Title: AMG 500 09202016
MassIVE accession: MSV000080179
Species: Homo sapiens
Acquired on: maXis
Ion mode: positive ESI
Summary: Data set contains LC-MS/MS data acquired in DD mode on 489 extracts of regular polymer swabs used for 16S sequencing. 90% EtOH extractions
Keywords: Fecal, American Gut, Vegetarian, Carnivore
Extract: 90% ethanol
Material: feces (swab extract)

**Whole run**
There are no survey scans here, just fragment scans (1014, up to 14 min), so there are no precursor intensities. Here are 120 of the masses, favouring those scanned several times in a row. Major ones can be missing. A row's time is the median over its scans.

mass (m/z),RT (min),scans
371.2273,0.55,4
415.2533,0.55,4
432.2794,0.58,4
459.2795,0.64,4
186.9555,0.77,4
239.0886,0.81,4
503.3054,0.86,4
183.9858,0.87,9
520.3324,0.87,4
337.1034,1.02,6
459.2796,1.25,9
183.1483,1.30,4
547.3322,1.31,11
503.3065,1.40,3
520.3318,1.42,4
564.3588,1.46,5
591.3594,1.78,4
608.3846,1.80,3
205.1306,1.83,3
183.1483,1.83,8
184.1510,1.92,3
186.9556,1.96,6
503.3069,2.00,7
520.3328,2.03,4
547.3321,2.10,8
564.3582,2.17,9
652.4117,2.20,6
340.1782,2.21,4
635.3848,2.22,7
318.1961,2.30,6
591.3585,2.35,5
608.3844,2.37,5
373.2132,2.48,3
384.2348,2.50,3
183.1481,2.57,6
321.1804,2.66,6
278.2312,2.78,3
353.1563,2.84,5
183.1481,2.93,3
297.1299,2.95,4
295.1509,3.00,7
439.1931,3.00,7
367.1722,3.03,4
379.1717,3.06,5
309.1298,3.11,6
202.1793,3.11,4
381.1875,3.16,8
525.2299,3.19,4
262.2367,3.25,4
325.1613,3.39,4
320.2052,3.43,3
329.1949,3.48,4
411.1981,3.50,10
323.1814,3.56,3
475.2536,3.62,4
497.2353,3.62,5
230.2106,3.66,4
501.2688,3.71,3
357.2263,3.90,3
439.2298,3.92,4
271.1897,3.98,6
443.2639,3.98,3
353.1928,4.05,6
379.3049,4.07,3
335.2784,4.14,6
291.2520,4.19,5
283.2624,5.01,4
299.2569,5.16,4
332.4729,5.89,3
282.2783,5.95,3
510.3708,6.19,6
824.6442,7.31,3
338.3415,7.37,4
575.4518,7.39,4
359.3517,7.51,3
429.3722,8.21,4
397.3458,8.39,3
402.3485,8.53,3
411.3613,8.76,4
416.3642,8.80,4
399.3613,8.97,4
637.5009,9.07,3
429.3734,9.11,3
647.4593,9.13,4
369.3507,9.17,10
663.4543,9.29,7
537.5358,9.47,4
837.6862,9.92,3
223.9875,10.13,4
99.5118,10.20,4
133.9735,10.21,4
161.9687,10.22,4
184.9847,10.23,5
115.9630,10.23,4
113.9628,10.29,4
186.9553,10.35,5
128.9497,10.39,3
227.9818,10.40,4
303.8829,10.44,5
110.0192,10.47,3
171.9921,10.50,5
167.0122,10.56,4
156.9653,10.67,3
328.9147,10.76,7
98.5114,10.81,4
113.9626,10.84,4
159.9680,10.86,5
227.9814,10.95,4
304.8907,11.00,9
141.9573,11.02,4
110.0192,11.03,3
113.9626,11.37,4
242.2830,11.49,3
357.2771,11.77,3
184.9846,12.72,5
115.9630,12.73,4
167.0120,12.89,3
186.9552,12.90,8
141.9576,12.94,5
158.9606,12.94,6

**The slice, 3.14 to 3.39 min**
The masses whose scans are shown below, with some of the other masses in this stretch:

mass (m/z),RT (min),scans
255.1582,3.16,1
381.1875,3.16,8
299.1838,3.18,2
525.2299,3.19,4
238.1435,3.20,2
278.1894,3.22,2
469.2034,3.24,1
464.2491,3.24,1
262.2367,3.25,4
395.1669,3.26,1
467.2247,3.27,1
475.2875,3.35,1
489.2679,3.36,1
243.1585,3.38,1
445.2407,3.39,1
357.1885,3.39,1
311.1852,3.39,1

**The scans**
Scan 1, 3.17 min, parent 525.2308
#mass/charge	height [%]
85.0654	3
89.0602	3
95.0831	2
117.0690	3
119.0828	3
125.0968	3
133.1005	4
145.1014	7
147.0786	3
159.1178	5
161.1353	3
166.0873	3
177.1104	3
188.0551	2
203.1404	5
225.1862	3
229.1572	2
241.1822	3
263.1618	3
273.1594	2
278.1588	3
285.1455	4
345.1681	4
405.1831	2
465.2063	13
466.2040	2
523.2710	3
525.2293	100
Best ion formula, uncertain: C24H38NaO11+. This scan alone may not settle the call.

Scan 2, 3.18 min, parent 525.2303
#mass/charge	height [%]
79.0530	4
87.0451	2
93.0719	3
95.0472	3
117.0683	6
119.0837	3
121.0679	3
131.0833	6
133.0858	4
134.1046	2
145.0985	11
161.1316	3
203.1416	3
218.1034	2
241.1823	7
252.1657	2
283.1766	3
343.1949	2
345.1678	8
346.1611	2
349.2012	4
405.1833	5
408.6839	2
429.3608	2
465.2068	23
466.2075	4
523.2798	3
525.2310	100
Losses from the precursor: C2H4O2 to 465.2068. Small ions: 161.1316 C12H17+, 133.0858 C6H13O3+, 117.0683 C9H9+, 79.0530 C6H7+. Possible markers: 133.0858 (polyethylene glycol unit). Formula: undetermined. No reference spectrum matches.

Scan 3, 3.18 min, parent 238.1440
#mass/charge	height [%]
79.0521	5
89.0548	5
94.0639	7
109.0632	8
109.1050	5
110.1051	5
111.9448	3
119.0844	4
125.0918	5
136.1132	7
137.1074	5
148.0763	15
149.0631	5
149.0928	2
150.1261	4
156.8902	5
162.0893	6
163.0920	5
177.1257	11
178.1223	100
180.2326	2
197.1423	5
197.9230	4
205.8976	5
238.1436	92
Likely formula C13H19NO3 ([M+H]+, ion C13H20NO3+). This scan alone may not settle the call. (p = 0.82).
Fragment ions:
- 238.1436 C13H20NO3+ (precursor)
- 178.1223 C11H16NO+
- 177.1257 C12H17O+
- 162.0893 C10H12NO+
- 150.1261 C10H16N+
- 109.0632 C7H9O+
- 94.0639 C6H8N+

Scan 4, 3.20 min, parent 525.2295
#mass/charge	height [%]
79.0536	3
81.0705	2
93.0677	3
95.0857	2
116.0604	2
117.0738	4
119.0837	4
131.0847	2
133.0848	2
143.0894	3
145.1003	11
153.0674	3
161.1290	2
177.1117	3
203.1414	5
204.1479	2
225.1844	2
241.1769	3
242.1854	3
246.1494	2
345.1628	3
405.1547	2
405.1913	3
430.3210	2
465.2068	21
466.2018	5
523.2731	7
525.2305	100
Best ion formula, uncertain: C24H38NaO11+. (p = 0.59).
Fragment ions:
- 525.2305 C24H38NaO11+ (precursor)
- 465.2068 C22H34NaO9+
- 345.1628 C18H26NaO5+
- 225.1844 C14H25O2+
- 203.1414 C14H19O+
- 177.1117 C8H17O4+
- 145.1003 C11H13+
- 133.0848 C6H13O3+
- 131.0847 C10H11+
- 119.0837 C9H11+
- 116.0604 C9H8+•
- 95.0857 C7H11+
- 79.0536 C6H7+

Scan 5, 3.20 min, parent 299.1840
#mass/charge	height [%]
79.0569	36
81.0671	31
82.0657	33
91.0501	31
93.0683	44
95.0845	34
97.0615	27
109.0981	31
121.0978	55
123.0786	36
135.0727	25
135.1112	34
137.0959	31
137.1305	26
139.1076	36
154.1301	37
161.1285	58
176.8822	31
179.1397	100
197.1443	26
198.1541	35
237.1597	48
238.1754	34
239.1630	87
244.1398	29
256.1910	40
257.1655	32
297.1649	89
Losses from the precursor: C6H10O5 to 137.1305. Small ions: 137.0959 C9H13O+, 135.1112 C5H15N2O2+, 95.0845 C7H11+. Formula: undetermined. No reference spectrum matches.

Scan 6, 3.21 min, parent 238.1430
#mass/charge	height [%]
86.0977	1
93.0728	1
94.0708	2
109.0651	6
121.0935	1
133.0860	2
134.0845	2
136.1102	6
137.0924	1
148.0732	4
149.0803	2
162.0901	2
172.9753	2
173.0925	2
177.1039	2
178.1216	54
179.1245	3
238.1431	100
Likely formula C13H19NO3 ([M+H]+, ion C13H20NO3+). This scan alone may not settle the call. (p = 0.83).
Fragment ions:
- 238.1431 C13H20NO3+ (precursor)
- 178.1216 C11H16NO+
- 136.1102 C9H14N+

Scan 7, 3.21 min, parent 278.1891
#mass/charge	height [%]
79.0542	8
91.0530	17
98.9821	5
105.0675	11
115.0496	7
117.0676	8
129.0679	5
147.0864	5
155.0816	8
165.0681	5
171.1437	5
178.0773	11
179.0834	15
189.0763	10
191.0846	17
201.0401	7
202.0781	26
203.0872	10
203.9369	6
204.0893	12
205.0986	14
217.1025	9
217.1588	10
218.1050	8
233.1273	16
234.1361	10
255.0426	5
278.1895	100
Ion formula C20H24N+; adduct and structure open.

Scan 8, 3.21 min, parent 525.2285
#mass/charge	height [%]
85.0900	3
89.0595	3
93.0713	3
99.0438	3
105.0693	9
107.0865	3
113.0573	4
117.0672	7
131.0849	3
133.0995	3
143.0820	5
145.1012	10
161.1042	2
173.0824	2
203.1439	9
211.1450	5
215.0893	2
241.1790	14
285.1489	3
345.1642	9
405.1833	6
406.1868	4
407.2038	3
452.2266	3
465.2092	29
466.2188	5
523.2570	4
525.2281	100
Best ion formula, uncertain: C24H38NaO11+. This scan alone may not settle the call. (p = 0.80).
Fragment ions:
- 525.2281 C24H38NaO11+ (precursor)
- 466.2188 C24H34O9+•
- 465.2092 C24H33O9+
- 407.2038 C22H31O7+
- 405.1833 C20H30NaO7+
- 345.1642 C18H26NaO5+
- 241.1790 C14H25O3+
- 215.0893 C10H15O5+
- 133.0995 C10H13+
- 131.0849 C10H11+
- 113.0573 C4H10NaO2+
- 105.0693 C8H9+
- 99.0438 C5H7O2+
- 89.0595 C4H9O2+

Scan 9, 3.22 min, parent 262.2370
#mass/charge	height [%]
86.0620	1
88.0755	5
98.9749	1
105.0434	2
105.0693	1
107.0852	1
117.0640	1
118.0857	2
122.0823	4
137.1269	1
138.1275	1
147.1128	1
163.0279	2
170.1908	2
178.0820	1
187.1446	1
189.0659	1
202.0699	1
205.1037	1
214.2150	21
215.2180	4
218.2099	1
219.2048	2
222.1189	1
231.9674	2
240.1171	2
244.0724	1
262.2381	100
Small ions: 118.0857 C5H12NO2+, 88.0755 C4H10NO+. Tentative formulas, best first: C14H32NO3+, score 0.14. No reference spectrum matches.

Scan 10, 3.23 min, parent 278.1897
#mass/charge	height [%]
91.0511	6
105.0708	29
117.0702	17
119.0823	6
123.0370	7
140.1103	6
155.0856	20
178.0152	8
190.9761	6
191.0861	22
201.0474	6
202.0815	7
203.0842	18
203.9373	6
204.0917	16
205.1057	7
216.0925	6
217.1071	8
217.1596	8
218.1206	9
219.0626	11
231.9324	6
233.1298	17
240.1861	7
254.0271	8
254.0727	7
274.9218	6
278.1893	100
Ion formula C20H24N+; adduct and structure open. This scan alone may not settle the call.

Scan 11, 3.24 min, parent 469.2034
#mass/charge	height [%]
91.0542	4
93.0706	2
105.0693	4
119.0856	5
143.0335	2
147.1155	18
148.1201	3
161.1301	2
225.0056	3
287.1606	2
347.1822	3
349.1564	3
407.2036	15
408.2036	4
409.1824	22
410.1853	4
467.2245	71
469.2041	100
Ion formula C21H34NaO10+; adduct and structure open. Another ion of the same compound would help confirm this.

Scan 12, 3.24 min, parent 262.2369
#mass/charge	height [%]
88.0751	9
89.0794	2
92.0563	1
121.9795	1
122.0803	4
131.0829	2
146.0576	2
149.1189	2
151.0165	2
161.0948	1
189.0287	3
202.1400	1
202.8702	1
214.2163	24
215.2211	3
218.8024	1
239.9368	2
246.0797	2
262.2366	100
Likely formula C14H31NO3 ([M+H]+, ion C14H32NO3+). This scan alone may not settle the call. (p = 0.74).
Fragment ions:
- 262.2366 C14H32NO3+ (precursor)
- 214.2163 C13H28NO+
- 122.0803 C4H12NO3+
- 88.0751 C4H10NO+

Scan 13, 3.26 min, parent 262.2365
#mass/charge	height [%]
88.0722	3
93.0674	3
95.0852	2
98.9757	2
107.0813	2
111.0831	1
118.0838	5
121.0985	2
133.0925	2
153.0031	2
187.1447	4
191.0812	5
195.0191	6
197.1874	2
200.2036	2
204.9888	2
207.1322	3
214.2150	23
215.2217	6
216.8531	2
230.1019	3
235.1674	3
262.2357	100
Best ion formula, uncertain: C14H32NO3+. This scan alone may not settle the call.

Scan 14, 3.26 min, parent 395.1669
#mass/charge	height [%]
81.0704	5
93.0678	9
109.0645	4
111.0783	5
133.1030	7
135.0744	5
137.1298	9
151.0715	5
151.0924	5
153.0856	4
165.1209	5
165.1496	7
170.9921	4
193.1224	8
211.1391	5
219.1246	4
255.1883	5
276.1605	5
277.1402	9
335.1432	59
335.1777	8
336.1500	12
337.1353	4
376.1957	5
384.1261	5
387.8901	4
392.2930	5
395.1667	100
Best ion formula, uncertain: C18H28NaO8+. This scan alone may not settle the call. (p = 0.80).
Structure candidates for C18H28O8 [M+Na]+, most likely first:
- [2,4,5-tris(acetyloxymethyl)cyclohexyl]methyl acetate, CC(=O)OCC1CC(COC(C)=O)C(COC(C)=O)CC1COC(C)=O: 10%
- other: 90%
Fragment ions:
- 395.1667 C18H28NaO8+ (precursor)
- 336.1500 C16H25NaO6+•
- 335.1432 C16H24NaO6+
- 151.0715 C7H12NaO2+
- 109.0645 C7H9O+

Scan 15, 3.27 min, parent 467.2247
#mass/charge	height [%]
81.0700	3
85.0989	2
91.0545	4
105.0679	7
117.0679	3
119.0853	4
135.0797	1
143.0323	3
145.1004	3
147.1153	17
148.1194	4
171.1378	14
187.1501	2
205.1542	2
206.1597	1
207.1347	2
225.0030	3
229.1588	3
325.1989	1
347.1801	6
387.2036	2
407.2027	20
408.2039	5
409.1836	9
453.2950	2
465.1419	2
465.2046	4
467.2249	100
Likely formula C22H36O9 ([M+Na]+, ion C22H36NaO9+). This scan alone may not settle the call. (p = 0.78).
Fragment ions:
- 467.2249 C22H36NaO9+ (precursor)
- 347.1801 C18H28NaO5+
- 325.1989 C18H29O5+
- 207.1347 C11H20NaO2+
- 205.1542 C12H22NaO+
- 147.1153 C11H15+
- 145.1004 C11H13+
- 143.0323 C6H7O4+
- 135.0797 C9H11O+
- 119.0853 C9H11+
- 117.0679 C9H9+
- 91.0545 C7H7+
- 81.0700 C6H9+

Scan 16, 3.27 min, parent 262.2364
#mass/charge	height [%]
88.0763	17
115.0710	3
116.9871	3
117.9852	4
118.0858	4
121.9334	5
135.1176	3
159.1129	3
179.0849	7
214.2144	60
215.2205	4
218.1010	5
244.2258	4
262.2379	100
Tentative formulas, best first: C14H32NO3+, score 0.55. If C14H32NO3+: peaks explained: 244.2258 C14H30NO2+, 214.2144 C13H28NO+, 118.0858 C5H12NO2+. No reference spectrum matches.

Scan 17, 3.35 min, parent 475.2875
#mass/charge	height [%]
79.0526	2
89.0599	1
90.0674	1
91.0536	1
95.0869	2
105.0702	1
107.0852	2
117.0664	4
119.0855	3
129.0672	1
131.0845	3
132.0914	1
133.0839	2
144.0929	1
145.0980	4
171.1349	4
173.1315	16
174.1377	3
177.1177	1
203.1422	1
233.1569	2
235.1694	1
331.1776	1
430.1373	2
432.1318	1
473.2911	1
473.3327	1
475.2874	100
Small ions: 173.1315 C13H17+, 131.0845 C10H11+, 119.0855 C9H11+, 107.0852 C8H11+, 91.0536 C7H7+, 89.0599 C4H9O2+. Formula: undetermined. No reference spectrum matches.

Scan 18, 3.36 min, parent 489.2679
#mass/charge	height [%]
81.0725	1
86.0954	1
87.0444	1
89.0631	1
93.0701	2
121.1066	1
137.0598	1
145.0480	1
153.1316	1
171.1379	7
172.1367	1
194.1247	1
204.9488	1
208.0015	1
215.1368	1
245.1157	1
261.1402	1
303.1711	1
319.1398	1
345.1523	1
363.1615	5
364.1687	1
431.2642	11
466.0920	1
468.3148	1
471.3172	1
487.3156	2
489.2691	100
Small ions: 93.0701 C7H9+, 87.0444 C4H7O2+, 86.0954 C5H12N+. Formula: undetermined. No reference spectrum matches.

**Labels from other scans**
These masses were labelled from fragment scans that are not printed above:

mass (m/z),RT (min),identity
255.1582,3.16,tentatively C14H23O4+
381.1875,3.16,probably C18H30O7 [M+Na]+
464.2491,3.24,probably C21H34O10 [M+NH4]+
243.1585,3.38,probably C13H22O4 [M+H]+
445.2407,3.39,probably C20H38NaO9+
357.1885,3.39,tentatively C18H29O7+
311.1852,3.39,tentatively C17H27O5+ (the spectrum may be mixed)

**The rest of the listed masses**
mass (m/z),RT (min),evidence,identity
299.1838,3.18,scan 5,no label
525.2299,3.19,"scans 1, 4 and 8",tentatively C24H38NaO11+
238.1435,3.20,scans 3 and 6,probably C13H19NO3 [M+H]+
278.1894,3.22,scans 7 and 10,probably C20H24N+
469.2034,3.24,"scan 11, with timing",probably [M+Na]+ of the molecule that gives 464.2491 (C21H34O10)
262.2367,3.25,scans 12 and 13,probably C14H31NO3 [M+H]+
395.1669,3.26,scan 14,tentatively C18H28NaO8+
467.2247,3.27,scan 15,probably C22H36O9 [M+Na]+
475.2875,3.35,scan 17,no label
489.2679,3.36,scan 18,no label

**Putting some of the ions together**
- At 3.24 min, 2 masses probably come from one molecule, C21H34O10: 464.2491 [M+NH4]+ and 469.2034 [M+Na]+.